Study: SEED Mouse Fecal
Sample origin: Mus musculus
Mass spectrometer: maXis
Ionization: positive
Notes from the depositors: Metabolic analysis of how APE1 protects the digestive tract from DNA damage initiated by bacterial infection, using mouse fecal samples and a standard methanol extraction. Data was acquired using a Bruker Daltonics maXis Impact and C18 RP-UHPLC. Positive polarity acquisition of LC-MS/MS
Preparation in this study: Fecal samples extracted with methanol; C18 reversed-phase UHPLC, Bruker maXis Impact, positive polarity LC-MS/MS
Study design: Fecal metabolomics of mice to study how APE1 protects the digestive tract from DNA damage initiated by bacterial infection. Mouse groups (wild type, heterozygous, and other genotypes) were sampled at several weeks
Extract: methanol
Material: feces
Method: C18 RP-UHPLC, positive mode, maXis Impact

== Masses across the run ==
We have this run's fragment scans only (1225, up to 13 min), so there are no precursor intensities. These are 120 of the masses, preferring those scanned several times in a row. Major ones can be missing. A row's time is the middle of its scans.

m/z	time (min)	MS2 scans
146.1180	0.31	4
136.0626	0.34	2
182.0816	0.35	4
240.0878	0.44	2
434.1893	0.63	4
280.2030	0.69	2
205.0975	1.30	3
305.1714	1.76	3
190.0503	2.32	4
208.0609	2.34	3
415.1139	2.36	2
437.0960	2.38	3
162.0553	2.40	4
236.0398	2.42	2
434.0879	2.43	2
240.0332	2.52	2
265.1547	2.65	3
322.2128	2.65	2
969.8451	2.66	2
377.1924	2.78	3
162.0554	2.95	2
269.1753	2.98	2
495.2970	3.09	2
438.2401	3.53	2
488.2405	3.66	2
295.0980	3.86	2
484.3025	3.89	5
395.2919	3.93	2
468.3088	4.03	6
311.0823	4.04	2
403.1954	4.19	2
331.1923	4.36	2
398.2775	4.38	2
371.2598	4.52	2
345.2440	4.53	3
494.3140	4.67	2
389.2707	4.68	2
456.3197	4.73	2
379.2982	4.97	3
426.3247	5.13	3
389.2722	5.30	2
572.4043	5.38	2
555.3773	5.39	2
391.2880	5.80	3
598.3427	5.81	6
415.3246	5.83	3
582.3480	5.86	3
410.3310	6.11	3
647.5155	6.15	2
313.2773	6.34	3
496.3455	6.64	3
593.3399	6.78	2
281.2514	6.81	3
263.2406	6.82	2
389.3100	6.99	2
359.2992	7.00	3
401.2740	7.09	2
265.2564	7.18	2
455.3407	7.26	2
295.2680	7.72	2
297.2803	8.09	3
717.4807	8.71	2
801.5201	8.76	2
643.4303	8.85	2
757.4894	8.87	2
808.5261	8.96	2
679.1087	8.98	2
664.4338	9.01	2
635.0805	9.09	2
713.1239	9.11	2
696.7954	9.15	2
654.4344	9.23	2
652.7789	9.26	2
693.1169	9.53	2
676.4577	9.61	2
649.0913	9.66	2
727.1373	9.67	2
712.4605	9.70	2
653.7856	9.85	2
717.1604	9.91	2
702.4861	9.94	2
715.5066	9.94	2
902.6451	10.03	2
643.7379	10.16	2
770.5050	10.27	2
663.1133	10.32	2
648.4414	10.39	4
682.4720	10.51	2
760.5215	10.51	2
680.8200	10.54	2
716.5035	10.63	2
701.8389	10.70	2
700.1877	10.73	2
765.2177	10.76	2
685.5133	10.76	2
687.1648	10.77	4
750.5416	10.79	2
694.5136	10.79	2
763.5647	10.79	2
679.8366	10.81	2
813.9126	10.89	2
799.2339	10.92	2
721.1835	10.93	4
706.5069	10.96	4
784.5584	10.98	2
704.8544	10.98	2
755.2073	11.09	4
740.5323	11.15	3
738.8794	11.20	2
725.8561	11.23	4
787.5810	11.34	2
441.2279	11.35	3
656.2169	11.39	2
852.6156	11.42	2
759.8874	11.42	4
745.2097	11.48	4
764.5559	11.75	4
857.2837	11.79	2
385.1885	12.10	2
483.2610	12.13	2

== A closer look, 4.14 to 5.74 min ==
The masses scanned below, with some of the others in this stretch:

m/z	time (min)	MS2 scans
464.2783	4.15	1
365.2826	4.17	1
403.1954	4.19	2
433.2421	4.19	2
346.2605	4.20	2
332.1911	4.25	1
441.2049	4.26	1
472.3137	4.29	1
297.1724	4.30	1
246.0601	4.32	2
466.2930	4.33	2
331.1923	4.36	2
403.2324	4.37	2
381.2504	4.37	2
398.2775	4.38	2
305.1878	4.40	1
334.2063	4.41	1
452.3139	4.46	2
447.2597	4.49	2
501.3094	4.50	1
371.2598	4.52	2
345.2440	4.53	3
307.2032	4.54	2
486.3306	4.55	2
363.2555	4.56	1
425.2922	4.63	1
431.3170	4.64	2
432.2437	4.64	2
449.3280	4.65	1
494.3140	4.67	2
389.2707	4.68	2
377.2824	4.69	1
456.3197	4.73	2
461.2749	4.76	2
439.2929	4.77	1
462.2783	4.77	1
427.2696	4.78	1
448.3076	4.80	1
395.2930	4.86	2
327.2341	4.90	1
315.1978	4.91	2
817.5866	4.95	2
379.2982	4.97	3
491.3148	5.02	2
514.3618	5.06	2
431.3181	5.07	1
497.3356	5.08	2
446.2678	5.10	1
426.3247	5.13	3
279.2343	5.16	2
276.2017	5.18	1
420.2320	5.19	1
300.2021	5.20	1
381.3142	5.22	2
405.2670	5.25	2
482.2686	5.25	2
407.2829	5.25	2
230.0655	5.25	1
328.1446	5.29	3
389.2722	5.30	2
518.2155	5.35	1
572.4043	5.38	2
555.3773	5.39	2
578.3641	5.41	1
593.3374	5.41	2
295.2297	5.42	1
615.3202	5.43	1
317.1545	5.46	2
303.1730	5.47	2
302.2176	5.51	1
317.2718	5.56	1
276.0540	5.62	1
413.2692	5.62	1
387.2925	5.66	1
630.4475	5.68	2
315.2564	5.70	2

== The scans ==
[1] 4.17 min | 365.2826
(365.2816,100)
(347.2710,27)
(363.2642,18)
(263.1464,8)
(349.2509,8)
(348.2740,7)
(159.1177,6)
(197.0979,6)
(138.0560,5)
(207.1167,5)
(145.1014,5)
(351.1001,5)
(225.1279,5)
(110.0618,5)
Neutral losses: H2O to 347.2710. Formula: undetermined. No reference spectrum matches.

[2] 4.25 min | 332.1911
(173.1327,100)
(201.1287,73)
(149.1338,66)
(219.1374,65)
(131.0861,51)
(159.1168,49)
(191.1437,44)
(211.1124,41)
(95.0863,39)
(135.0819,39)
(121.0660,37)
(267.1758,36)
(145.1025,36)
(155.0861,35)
Composition C16H30NO4S+; not identified further. Confidence 0.90.
Peak formulas, by exact mass:
95.0863: C7H11+
121.0660: C8H9O+
131.0861: C10H11+
135.0819: C9H11O+
145.1025: C11H13+
149.1338: C11H17+
155.0861: C12H11+
159.1168: C12H15+
173.1327: C13H17+
191.1437: C13H19O+
201.1287: C14H17O+
219.1374: C14H19O2+

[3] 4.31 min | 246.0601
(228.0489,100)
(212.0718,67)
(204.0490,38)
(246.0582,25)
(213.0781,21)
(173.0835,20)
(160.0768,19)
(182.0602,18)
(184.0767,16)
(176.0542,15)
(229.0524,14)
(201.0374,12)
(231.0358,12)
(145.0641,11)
Likely formula C13H11NO2S ([M+H]+, ion C13H12NO2S+). Confidence 0.98.
Peak formulas, by exact mass:
145.0641: C10H9O+
160.0768: C10H10NO+ (C3H2OS lost)
176.0542: C10H10NS+ (C3H2O2 lost)
182.0602: C12H8NO+ (CH4OS lost)
184.0767: C12H10NO+ (CH2OS lost)
201.0374: C12H9OS+ (CH3NO lost)
204.0490: C11H10NOS+ (C2H2O lost)
212.0718: C13H10NO2+ (H2S lost)
228.0489: C13H10NOS+ (H2O lost)
246.0582: precursor

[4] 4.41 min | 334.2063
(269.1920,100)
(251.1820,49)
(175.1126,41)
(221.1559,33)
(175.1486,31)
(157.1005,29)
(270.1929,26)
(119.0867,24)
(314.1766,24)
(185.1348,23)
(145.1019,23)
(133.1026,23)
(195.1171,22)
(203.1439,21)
Ion formula probably C19H28NO4+. This scan alone may not settle the call. Confidence 0.80.
Peak formulas, by exact mass:
119.0867: C9H11+
133.1026: C10H13+
145.1019: C11H13+
157.1005: C12H13+
175.1126: C12H15O+
175.1486: C13H19+
185.1348: C14H17+
203.1439: C14H19O+
221.1559: C14H21O2+

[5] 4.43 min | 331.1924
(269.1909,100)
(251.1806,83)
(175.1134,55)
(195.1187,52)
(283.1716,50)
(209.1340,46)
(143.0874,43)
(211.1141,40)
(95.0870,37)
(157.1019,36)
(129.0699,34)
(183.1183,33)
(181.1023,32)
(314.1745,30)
Composition C20H27O4+; not identified further. Confidence 1.00.
Peak formulas, by exact mass:
95.0870: C7H11+
129.0699: C10H9+
143.0874: C11H11+
157.1019: C12H13+
175.1134: C12H15O+
181.1023: C14H13+
183.1183: C14H15+
195.1187: C15H15+
209.1340: C16H17+
211.1141: C15H15O+
251.1806: C19H23+ (CH4O4 lost)
269.1909: C19H25O+ (CH2O3 lost)
283.1716: C19H23O2+ (CH4O2 lost)

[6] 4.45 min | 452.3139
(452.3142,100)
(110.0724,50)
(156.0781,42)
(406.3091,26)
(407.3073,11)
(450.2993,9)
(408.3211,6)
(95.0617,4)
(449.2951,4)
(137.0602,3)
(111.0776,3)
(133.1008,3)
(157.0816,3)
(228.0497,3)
Likely formula C24H41N3O5 ([M+H]+, ion C24H42N3O5+). Confidence 0.91. Likely class: Carboxylic acids and derivatives.
Peak formulas, by exact mass:
95.0617: C5H7N2+
110.0724: C5H8N3+
133.1008: C10H13+
137.0602: C8H9O2+
156.0781: C6H10N3O2+
406.3091: C23H40N3O3+ (CH2O2 lost)
408.3211: C23H42N3O3+ (CO2 lost)
452.3142: precursor
Chance of each structure for C24H41N3O5 [M+H]+:
O=C(O)CCCCCCCCCCCCCCCCC(=O)NC(Cc1cnc[nH]1)C(=O)O (in silico): 12%
O=C(CCCCCCCC1OC1CCCCCCCCO)NC(Cc1cnc[nH]1)C(=O)O (in silico): 4%
other: 84%

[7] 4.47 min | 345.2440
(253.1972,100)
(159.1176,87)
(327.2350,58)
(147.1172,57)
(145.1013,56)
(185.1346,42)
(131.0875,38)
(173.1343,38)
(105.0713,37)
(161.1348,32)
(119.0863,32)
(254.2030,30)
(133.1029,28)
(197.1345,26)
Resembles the [M+H-H2O]+ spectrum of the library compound (COC(=O)C1(C)CCCC2(C)C3CCC4CC3(CCC12)CC4C(=O)O, m/z 331.2268); the precursor differs by +CH2. Ion formula C22H33O3+. The scaffold is a hypothesis.
Peak formulas, by exact mass:
105.0713: C8H9+
119.0863: C9H11+
131.0875: C10H11+
133.1029: C10H13+
145.1013: C11H13+
147.1172: C11H15+
159.1176: C12H15+
161.1348: C12H17+
173.1343: C13H17+
185.1346: C14H17+
197.1345: C15H17+
253.1972: C19H25+ (C3H8O3 lost)
327.2350: C22H31O2+ (H2O lost)

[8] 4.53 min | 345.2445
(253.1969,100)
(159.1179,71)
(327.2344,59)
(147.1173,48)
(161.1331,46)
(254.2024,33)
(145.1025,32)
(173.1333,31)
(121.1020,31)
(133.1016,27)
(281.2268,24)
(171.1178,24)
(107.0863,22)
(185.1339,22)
Composition C22H33O3+; not identified further. Confidence 1.00.
Peak formulas, by exact mass:
107.0863: C8H11+
121.1020: C9H13+
133.1016: C10H13+
145.1025: C11H13+
147.1173: C11H15+
159.1179: C12H15+
161.1331: C12H17+
171.1178: C13H15+
173.1333: C13H17+
185.1339: C14H17+
253.1969: C19H25+ (C3H8O3 lost)
281.2268: C21H29+ (CH2O2 + H2O lost)
327.2344: C22H31O2+ (H2O lost)
Chance of each structure:
Dinorhyocholic acid, CC(C(=O)O)C1CCC2C3C(O)C(O)C4CC(O)CCC4(C)C3CCC12C as [M+H-2H2O]+: 17%
CC1C(=O)OC2CC3C4CCC5CC6OC6CC5(C)C4CCC3(C)C21 as [M+H]+: 9%
CC1C(=O)OC2CC3C4CCC5CC(O)C(O)CC5(C)C4CCC3(C)C21 as [M+H-H2O]+: 7%
CC(C(=O)O)C1CCC2C3CC(=O)C45CC4CCC5(C)C3CCC12C as [M+H]+: 4%
CC1C(=O)OC2CC3C4CCC5CC(=O)CCC5(C)C4CCC3(C)C21 as [M+H]+: 4%
other: 59%

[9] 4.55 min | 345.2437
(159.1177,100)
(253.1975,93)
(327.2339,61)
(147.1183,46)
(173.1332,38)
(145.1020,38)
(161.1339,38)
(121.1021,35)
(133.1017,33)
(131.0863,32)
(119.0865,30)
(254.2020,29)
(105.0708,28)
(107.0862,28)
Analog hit: 1beta,3alpha,7alpha-Trihydroxy-5beta-cholan-24-oic Acid | CC(CCC(=O)O)C1CCC2C3C(O)CC4CC(O)CC(O)C4(C)C3CCC12C | [M+H-2H2O]+ | delta -28.0313 | -C2H4. Ion formula C22H33O3+. The link is tentative.
Peak formulas, by exact mass:
105.0708: C8H9+
107.0862: C8H11+
119.0865: C9H11+
121.1021: C9H13+
131.0863: C10H11+
133.1017: C10H13+
145.1020: C11H13+
147.1183: C11H15+
159.1177: C12H15+
161.1339: C12H17+
173.1332: C13H17+
327.2339: C22H31O2+ (H2O lost)

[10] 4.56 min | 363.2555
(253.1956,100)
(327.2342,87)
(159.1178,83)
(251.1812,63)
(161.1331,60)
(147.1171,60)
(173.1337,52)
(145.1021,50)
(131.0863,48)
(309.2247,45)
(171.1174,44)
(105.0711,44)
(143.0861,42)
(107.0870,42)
Composition C22H35O4+; not identified further. Confidence 0.99. Likely class: Steroids and steroid derivatives.
Peak formulas, by exact mass:
105.0711: C8H9+
107.0870: C8H11+
131.0863: C10H11+
143.0861: C11H11+
145.1021: C11H13+
147.1171: C11H15+
159.1178: C12H15+
161.1331: C12H17+
171.1174: C13H15+
173.1337: C13H17+
251.1812: C19H23+
253.1956: C19H25+
309.2247: C22H29O+ (3 H2O lost)
327.2342: C22H31O2+ (2 H2O lost)

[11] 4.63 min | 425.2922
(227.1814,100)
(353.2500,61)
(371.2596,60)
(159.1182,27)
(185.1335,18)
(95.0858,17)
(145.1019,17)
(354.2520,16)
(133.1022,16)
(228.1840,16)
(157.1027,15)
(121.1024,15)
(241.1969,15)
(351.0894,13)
Likely formula C24H40O6 ([M+H]+, ion C24H41O6+). Confidence 0.93. Likely class: Steroids and steroid derivatives.
Peak formulas, by exact mass:
95.0858: C7H11+
121.1024: C9H13+
133.1022: C10H13+
145.1019: C11H13+
157.1027: C12H13+
159.1182: C12H15+
185.1335: C14H17+
227.1814: C17H23+
353.2500: C24H33O2+
371.2596: C24H35O3+ (3 H2O lost)
Chance of each structure for C24H40O6 [M+H]+:
CC(CCC(=O)O)C1CCC2C3C(O)C(O)C4CC(O)CCC4(C)C3CC(O)C12C: 17%
CC(CCC(=O)O)C1(O)CCC2C3C(O)CC4CC(O)CCC4(C)C3CC(O)C21C: 12%
CC(CCC(=O)O)C1C(O)CC2C3C(O)CC4CC(O)CCC4(C)C3CC(O)C21C: 8%
1beta-Hydroxycholic acid, CC(CCC(=O)O)C1CCC2C3C(O)CC4CC(O)CC(O)C4(C)C3CC(O)C12C: 8%
other: 55%

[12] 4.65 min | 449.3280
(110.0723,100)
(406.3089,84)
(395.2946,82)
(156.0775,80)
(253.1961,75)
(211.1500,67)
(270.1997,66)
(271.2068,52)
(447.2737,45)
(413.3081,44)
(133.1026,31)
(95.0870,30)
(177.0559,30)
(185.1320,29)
Composition C27H45O5+; not identified further. Confidence 0.99. Likely class: Steroids and steroid derivatives.
Peak formulas, by exact mass:
95.0870: C7H11+
133.1026: C10H13+
177.0559: C10H9O3+
185.1320: C14H17+
211.1500: C16H19+
271.2068: C19H27O+
395.2946: C27H39O2+ (3 H2O lost)
413.3081: C27H41O3+ (2 H2O lost)
Chance of each structure for C27H46O6 [M+H-H2O]+:
CC(CCCC(C)C1C(O)CC2C3C(O)CC4CC(O)CCC4(C)C3CC(O)C21C)C(=O)O: 26%
CC(CCC(O)C(C)C1C(O)CC2C3C(O)CC4CC(O)CCC4(C)C3CCC21C)C(=O)O: 5%
other: 69%

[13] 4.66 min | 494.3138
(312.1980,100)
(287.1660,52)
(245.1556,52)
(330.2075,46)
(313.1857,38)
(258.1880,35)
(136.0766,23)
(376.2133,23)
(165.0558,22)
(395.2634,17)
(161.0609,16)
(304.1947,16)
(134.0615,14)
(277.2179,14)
Likely formula C27H43NO7 ([M+H]+, ion C27H44NO7+). This scan alone may not settle the call. Confidence 0.81.
Peak formulas, by exact mass:
134.0615: C8H8NO+
136.0766: C8H10NO+
161.0609: C10H9O2+
165.0558: C9H9O3+
245.1556: C16H21O2+
258.1880: C17H24NO+
277.2179: C18H29O2+
287.1660: C18H23O3+
304.1947: C18H26NO3+
330.2075: C20H28NO3+
376.2133: C21H30NO5+
395.2634: C26H35O3+

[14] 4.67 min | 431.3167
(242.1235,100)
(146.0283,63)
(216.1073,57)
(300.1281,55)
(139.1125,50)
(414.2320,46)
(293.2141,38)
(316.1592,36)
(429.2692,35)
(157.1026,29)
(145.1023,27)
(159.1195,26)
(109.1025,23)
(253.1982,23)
Ion formula probably C27H43O4+. Some main peaks are unassigned, so the spectrum may be mixed.

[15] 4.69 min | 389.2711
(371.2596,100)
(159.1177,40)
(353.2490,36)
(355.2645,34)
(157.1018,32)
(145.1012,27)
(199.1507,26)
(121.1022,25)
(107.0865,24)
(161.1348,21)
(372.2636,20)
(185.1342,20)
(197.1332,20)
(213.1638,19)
Comes out with scan 11, and together they fit one molecule, C24H40O6, as [M+H]+ there and [M+H-2H2O]+ here. That would make the ion C24H37O4+.
Peak formulas, by exact mass:
107.0865: C8H11+
121.1022: C9H13+
145.1012: C11H13+
157.1018: C12H13+
159.1177: C12H15+
161.1348: C12H17+
185.1342: C14H17+
197.1332: C15H17+
199.1507: C15H19+
213.1638: C16H21+
353.2490: C24H33O2+ (2 H2O lost)
371.2596: C24H35O3+ (H2O lost)

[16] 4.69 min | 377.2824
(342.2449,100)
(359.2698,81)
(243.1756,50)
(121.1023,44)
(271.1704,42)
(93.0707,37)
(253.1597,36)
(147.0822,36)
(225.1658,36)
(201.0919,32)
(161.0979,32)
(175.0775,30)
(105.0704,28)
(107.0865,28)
Likely formula C22H36N2O3 ([M+H]+, ion C22H37N2O3+). Confidence 0.71.
Peak formulas, by exact mass:
93.0707: C7H9+
105.0704: C8H9+
107.0865: C8H11+
121.1023: C9H13+
147.0822: C10H11O+
161.0979: C11H13O+
175.0775: C11H11O2+
201.0919: C13H13O2+
243.1756: C17H23O+
342.2449: C22H32NO2+ (H2O + NH3 lost)
359.2698: C22H35N2O2+ (H2O lost)

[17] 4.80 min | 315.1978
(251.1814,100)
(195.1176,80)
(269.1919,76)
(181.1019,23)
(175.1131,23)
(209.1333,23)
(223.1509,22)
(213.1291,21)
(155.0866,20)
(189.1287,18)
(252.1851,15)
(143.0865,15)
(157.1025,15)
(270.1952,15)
Composition C20H27O3+; not identified further. Confidence 1.00. Likely class: Prenol lipids.
Peak formulas, by exact mass:
143.0865: C11H11+
155.0866: C12H11+
157.1025: C12H13+
175.1131: C12H15O+
181.1019: C14H13+
189.1287: C13H17O+
195.1176: C15H15+
209.1333: C16H17+
213.1291: C15H17O+
223.1509: C17H19+ (C3H8O3 lost)
251.1814: C19H23+ (CH2O2 + H2O lost)
269.1919: C19H25O+ (CH2O2 lost)

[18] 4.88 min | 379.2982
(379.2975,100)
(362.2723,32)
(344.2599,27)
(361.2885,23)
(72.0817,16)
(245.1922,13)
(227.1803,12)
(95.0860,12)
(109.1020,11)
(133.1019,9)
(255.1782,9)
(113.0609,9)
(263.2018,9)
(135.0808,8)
Likely formula C22H38N2O3 ([M+H]+, ion C22H39N2O3+). Confidence 0.80.
Peak formulas, by exact mass:
72.0817: C4H10N+
95.0860: C7H11+
109.1020: C8H13+
113.0609: C6H9O2+
133.1019: C10H13+
135.0808: C9H11O+
245.1922: C17H25O+
263.2018: C17H27O2+
344.2599: C22H34NO2+ (H2O + NH3 lost)
361.2885: C22H37N2O2+ (H2O lost)
362.2723: C22H36NO3+ (NH3 lost)
379.2975: precursor

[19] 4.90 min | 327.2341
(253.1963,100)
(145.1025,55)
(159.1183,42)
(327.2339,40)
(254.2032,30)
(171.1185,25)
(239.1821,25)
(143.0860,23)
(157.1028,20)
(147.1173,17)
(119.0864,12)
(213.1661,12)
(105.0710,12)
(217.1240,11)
Ion formula probably C22H31O2+. Confidence 0.79.
Peak formulas, by exact mass:
105.0710: C8H9+
119.0864: C9H11+
143.0860: C11H11+
145.1025: C11H13+
147.1173: C11H15+
157.1028: C12H13+
159.1183: C12H15+
171.1185: C13H15+
213.1661: C16H21+
217.1240: C14H17O2+
239.1821: C18H23+ (C4H8O2 lost)
253.1963: C19H25+ (C3H6O2 lost)
327.2339: precursor

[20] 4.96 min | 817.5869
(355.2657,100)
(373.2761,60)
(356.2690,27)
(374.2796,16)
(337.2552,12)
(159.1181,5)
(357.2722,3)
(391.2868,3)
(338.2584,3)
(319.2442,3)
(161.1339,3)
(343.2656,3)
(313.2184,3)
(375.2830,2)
Composition C48H81O10+; not identified further. Confidence 1.00. Likely class: Steroids and steroid derivatives.
Peak formulas, by exact mass:
159.1181: C12H15+
337.2552: C24H33O+
355.2657: C24H35O2+
373.2761: C24H37O3+

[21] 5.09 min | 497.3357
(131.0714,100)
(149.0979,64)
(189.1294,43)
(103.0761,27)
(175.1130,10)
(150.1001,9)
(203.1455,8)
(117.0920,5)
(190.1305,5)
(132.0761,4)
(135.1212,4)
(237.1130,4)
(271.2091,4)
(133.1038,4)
Likely formula C24H48O10 ([M+H]+, ion C24H49O10+). This ion alone may not settle the call. Confidence 0.71.
Peak formulas, by exact mass:
103.0761: C5H11O2+
117.0920: C6H13O2+
131.0714: C6H11O3+
149.0979: C10H13O+
175.1130: C12H15O+
189.1294: C13H17O+
203.1455: C14H19O+

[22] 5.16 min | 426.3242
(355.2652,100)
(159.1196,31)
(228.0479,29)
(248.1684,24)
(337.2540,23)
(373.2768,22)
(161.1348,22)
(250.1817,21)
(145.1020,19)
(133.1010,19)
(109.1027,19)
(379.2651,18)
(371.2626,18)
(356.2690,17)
Composition C24H44NO5+; not identified further. Confidence 1.00. Likely class: Steroids and steroid derivatives.
Peak formulas, by exact mass:
109.1027: C8H13+
133.1010: C10H13+
145.1020: C11H13+
159.1196: C12H15+
161.1348: C12H17+
250.1817: C15H24NO2+
337.2540: C24H33O+
355.2652: C24H35O2+
373.2768: C24H37O3+ (2 H2O + NH3 lost)

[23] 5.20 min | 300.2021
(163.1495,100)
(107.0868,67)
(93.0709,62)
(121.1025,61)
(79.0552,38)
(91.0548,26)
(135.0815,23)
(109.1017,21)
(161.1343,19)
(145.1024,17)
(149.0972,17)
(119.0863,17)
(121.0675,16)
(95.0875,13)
Ion formula probably C16H30NO2S+. Confidence 0.65.
Peak formulas, by exact mass:
79.0552: C6H7+
91.0548: C7H7+
93.0709: C7H9+
95.0875: C7H11+
107.0868: C8H11+
109.1017: C8H13+
119.0863: C9H11+
121.0675: C5H13OS+
121.1025: C9H13+
135.0815: C9H11O+
145.1024: C11H13+
149.0972: C10H13O+
161.1343: C12H17+
163.1495: C12H19+

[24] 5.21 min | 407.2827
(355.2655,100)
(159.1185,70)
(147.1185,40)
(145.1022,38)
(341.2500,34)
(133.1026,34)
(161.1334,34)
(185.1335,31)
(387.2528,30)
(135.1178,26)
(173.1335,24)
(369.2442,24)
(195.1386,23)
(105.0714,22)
Level 3: related to the [M+H-2H2O]+ ion of 1beta,3alpha,7alpha-Trihydroxy-5beta-cholan-24-oic Acid, CC(CCC(=O)O)C1CCC2C3C(O)CC4CC(O)CC(O)C4(C)C3CCC12C, with +H2O2 (+34.0055 Da). That gives C24H39O5+. Suggests two hydroxyls across a double bond. The scaffold is a hypothesis.
Peak formulas, by exact mass:
105.0714: C8H9+
133.1026: C10H13+
135.1178: C10H15+
145.1022: C11H13+
147.1185: C11H15+
159.1185: C12H15+
161.1334: C12H17+
173.1335: C13H17+
185.1335: C14H17+
195.1386: C12H19O2+

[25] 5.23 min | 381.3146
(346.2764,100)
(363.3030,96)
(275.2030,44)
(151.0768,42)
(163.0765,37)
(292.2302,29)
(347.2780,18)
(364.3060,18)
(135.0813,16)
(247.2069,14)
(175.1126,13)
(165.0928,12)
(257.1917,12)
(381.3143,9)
Ion formula probably C22H41N2O3+. Confidence 0.55.
Peak formulas, by exact mass:
135.0813: C9H11O+
151.0768: C9H11O2+
163.0765: C10H11O2+
165.0928: C10H13O2+
175.1126: C12H15O+
247.2069: C17H27O+
292.2302: C18H30NO2+ (C4H11NO lost)
346.2764: C22H36NO2+ (H2O + NH3 lost)
363.3030: C22H39N2O2+ (H2O lost)
381.3143: precursor

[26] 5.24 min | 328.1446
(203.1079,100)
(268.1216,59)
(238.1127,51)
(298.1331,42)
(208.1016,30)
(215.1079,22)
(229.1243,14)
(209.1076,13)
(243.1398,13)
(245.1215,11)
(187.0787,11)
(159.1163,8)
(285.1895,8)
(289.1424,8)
Reads as calcium adduct ion (CaC14H26NO5+). Confidence 0.55.

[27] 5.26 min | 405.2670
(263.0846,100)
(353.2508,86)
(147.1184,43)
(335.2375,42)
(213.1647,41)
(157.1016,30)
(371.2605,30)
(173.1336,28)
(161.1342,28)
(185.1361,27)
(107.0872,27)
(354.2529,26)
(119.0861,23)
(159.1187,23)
Composition C24H37O5+; not identified further. Confidence 0.91. Likely class: Steroids and steroid derivatives.
Peak formulas, by exact mass:
107.0872: C8H11+
119.0861: C9H11+
147.1184: C11H15+
157.1016: C12H13+
159.1187: C12H15+
161.1342: C12H17+
173.1336: C13H17+
213.1647: C16H21+

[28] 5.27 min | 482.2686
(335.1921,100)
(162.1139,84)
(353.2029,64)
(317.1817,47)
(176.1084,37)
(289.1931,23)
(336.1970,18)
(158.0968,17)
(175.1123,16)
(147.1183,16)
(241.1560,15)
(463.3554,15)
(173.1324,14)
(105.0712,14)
Tentative formulas, best first: C25H41NO6P+, score 0.24. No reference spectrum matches.

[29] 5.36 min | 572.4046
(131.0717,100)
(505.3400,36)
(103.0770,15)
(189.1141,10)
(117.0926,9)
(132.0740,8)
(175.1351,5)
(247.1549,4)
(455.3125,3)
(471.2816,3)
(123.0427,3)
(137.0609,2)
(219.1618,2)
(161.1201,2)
Likely formula C27H54O11 ([M+NH4]+, ion C27H58NO11+). Confidence 0.85. Likely class: Organooxygen compounds. This scan alone may not settle the call.
Peak formulas, by exact mass:
103.0770: C5H11O2+
117.0926: C6H13O2+
131.0717: C6H11O3+
175.1351: C9H19O3+
189.1141: C9H17O4+
247.1549: C12H23O5+
505.3400: C26H49O9+
Chance of each structure for C27H54O11 [M+NH4]+:
CC(O)COC(C)COC(C)COC(C)COC(C)COC(C)COC(C)COC(C)COC(C)C(=O)O (in silico): 17%
CC(O)COC(C)COC(C)COC(C)C(=O)OC(C)COC(C)COC(C)COC(C)COC(C)CO: 5%
CC(O)COC(C)COC(C)COC(C)COC(C)COC(C)COC(C)COC(C)COCCC(=O)O: 3%
other: 75%

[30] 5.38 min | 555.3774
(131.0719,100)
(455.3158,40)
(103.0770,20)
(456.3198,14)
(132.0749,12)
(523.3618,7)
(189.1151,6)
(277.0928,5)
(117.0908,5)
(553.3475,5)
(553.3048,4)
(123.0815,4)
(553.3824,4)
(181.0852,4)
Appears at about the same time as scan 29, and the two masses fit one molecule, C27H54O11, as [M+NH4]+ there and [M+H]+ here. The ion is then C27H55O11+.
Peak formulas, by exact mass:
103.0770: C5H11O2+
117.0908: C6H13O2+
123.0815: C8H11O+
131.0719: C6H11O3+
189.1151: C9H17O4+
277.0928: C11H17O8+
Chance of each structure for C27H54O11 [M+H]+:
CC(O)COC(C)COC(C)COC(C)C(=O)OC(C)COC(C)COC(C)COC(C)COC(C)CO: 10%
CC(O)COC(C)COC(C)COC(C)COC(C)COC(C)COC(C)COC(C)COCCC(=O)O: 3%
other: 87%

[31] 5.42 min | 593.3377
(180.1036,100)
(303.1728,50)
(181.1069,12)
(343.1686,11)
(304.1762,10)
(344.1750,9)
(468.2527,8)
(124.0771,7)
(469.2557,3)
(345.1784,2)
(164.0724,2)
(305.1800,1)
Appears at about the same time as scan 29, and the two masses fit one molecule, C27H54O11, as [M+NH4]+ there and [M+K]+ here. From this scan alone: [M+H]+ of C33H44N4O6; best candidate, uncertain: Urobilinogen, CCC1=C(C)C(Cc2[nH]c(Cc3[nH]c(CC4NC(=O)C(C)=C4CC)c(C)c3CCC(=O)O)c(CCC(=O)O)c2C)NC1=O. Confidence 0.65. Likely class: Tetrapyrroles and derivatives.
Peak formulas, by exact mass:
124.0771: C7H10NO+
180.1036: C10H14NO2+
Chance of each structure for C33H44N4O6 [M+H]+:
Urobilinogen, CCC1=C(C)C(Cc2[nH]c(Cc3[nH]c(CC4NC(=O)C(C)=C4CC)c(C)c3CCC(=O)O)c(CCC(=O)O)c2C)NC1=O: 65%
CCC1=C(C)C(Cc2[nH]c(Cc3[nH]c(CC4NC(=O)C(CC)=C4C)c(C)c3CCC(=O)O)c(CCC(=O)O)c2C)NC1=O: 6%
other: 29%

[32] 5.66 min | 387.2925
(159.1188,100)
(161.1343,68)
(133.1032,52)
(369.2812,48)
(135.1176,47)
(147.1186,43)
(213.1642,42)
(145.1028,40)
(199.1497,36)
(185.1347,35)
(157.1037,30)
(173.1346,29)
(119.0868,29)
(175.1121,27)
Composition C25H39O3+; not identified further. Confidence 1.00. Likely class: Steroids and steroid derivatives.
Peak formulas, by exact mass:
119.0868: C9H11+
133.1032: C10H13+
135.1176: C10H15+
145.1028: C11H13+
147.1186: C11H15+
157.1037: C12H13+
159.1188: C12H15+
161.1343: C12H17+
173.1346: C13H17+
175.1121: C12H15O+
185.1347: C14H17+
199.1497: C15H19+
213.1642: C16H21+
369.2812: C25H37O2+ (H2O lost)

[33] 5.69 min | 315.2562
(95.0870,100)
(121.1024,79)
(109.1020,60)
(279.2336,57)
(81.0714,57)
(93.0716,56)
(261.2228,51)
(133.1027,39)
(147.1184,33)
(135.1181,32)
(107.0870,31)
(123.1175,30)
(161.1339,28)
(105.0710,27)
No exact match. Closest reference: 13,14-dihydro Prostaglandin F1-alpha, CCCCCC(O)CCC1C(O)CC(O)C1CCCCCCC(=O)O ([M+H]+ 359.2792), shifted by -44.0262 (-C2H4O). That gives C18H34O4 ([M+H]+). Treat the relationship as a lead only.
Peak formulas, by exact mass:
81.0714: C6H9+
93.0716: C7H9+
95.0870: C7H11+
105.0710: C8H9+
107.0870: C8H11+
109.1020: C8H13+
121.1024: C9H13+
123.1175: C9H15+
133.1027: C10H13+
135.1181: C10H15+
147.1184: C11H15+
161.1339: C12H17+
261.2228: C18H29O+ (3 H2O lost)
279.2336: C18H31O2+ (2 H2O lost)

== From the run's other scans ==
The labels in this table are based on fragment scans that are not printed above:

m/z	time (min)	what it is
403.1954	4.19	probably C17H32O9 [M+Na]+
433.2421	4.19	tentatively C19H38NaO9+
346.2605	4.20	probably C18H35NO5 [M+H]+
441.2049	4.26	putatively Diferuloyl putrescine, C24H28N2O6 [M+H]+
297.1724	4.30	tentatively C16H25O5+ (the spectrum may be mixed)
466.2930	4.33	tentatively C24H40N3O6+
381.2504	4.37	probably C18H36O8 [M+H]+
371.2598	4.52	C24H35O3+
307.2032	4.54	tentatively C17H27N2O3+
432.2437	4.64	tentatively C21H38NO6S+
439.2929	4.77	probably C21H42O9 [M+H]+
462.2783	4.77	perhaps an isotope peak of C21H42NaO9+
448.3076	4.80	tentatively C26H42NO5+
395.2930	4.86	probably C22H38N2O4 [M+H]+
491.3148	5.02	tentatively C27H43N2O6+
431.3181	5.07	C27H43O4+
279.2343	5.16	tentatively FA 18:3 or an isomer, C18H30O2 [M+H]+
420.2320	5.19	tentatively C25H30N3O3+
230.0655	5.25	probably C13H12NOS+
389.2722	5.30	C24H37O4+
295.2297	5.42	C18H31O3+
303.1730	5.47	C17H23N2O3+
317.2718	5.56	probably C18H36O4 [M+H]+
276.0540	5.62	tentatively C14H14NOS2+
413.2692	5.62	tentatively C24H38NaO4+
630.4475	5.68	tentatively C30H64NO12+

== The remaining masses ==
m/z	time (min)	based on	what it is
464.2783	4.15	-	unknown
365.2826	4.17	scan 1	unknown
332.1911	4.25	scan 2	C16H30NO4S+
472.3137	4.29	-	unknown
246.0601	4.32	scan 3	probably C13H11NO2S [M+H]+
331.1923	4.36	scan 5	C20H27O4+
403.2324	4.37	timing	probably [M+Na]+ of the molecule that gives 381.2504 (C18H36O8)
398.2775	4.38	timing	probably [M+NH4]+ of the molecule that gives 381.2504 (C18H36O8)
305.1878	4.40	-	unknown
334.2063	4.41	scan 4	tentatively C19H28NO4+
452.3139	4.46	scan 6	probably C24H41N3O5 [M+H]+
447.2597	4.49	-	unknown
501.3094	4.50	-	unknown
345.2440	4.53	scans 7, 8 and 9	C22H33O3+
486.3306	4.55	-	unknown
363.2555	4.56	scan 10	C22H35O4+
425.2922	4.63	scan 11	probably C24H40O6 [M+H]+
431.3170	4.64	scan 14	tentatively C27H43O4+ (the spectrum may be mixed)
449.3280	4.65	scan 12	C27H45O5+
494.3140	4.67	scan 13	probably C27H43NO7 [M+H]+
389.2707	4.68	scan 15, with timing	probably [M+H-2H2O]+ of the molecule that gives 425.2922 (C24H40O6)
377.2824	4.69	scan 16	probably C22H36N2O3 [M+H]+
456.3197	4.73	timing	probably [M+NH4]+ of the molecule that gives 439.2929 (C21H42O9)
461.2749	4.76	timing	probably [M+Na]+ of the molecule that gives 439.2929 (C21H42O9)
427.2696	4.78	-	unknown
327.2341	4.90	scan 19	tentatively C22H31O2+
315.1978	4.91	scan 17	C20H27O3+
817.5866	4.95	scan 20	C48H81O10+
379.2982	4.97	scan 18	probably C22H38N2O3 [M+H]+
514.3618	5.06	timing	probably [M+NH4]+ of the molecule that gives 497.3356 (C24H48O10)
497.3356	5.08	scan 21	probably C24H48O10 [M+H]+
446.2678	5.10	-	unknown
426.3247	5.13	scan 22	C24H44NO5+
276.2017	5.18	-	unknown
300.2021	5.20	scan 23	tentatively C16H30NO2S+
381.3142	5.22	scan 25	tentatively C22H41N2O3+
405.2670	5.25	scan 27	C24H37O5+
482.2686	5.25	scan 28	unknown
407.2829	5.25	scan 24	C24H39O5+
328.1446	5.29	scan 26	probably a calcium adduct ion
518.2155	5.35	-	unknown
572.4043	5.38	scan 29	probably C27H54O11 [M+NH4]+
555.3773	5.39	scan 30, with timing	probably [M+H]+ of the molecule that gives 572.4043 (C27H54O11)
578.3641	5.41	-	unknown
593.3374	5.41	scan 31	tentatively Urobilinogen, C33H44N4O6 [M+H]+
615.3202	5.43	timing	probably [M+Na]+ of the molecule that gives 593.3374 (tentatively Urobilinogen)
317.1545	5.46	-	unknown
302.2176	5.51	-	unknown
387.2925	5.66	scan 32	C25H39O3+
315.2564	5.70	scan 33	probably C18H34O4 [M+H]+

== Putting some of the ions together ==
- At 4.37 min, 3 masses probably come from one molecule, C18H36O8: 381.2504 [M+H]+, 403.2324 [M+Na]+ and 398.2775 [M+NH4]+.
- At 4.63 min, 2 masses probably come from one molecule, C24H40O6: 425.2922 [M+H]+ and 389.2707 [M+H-2H2O]+.
- At 4.77 min, 3 masses probably come from one molecule, C21H42O9: 439.2929 [M+H]+, 461.2749 [M+Na]+ and 456.3197 [M+NH4]+.
- At 5.08 min, 2 masses probably come from one molecule, C24H48O10: 497.3356 [M+H]+ and 514.3618 [M+NH4]+.
- At 5.38 min, 2 masses probably come from one molecule, C27H54O11: 572.4043 [M+NH4]+ and 555.3773 [M+H]+.
- At 5.41 min, 2 masses probably come from one molecule, tentatively Urobilinogen (C33H44N4O6): 593.3374 [M+H]+ and 615.3202 [M+Na]+.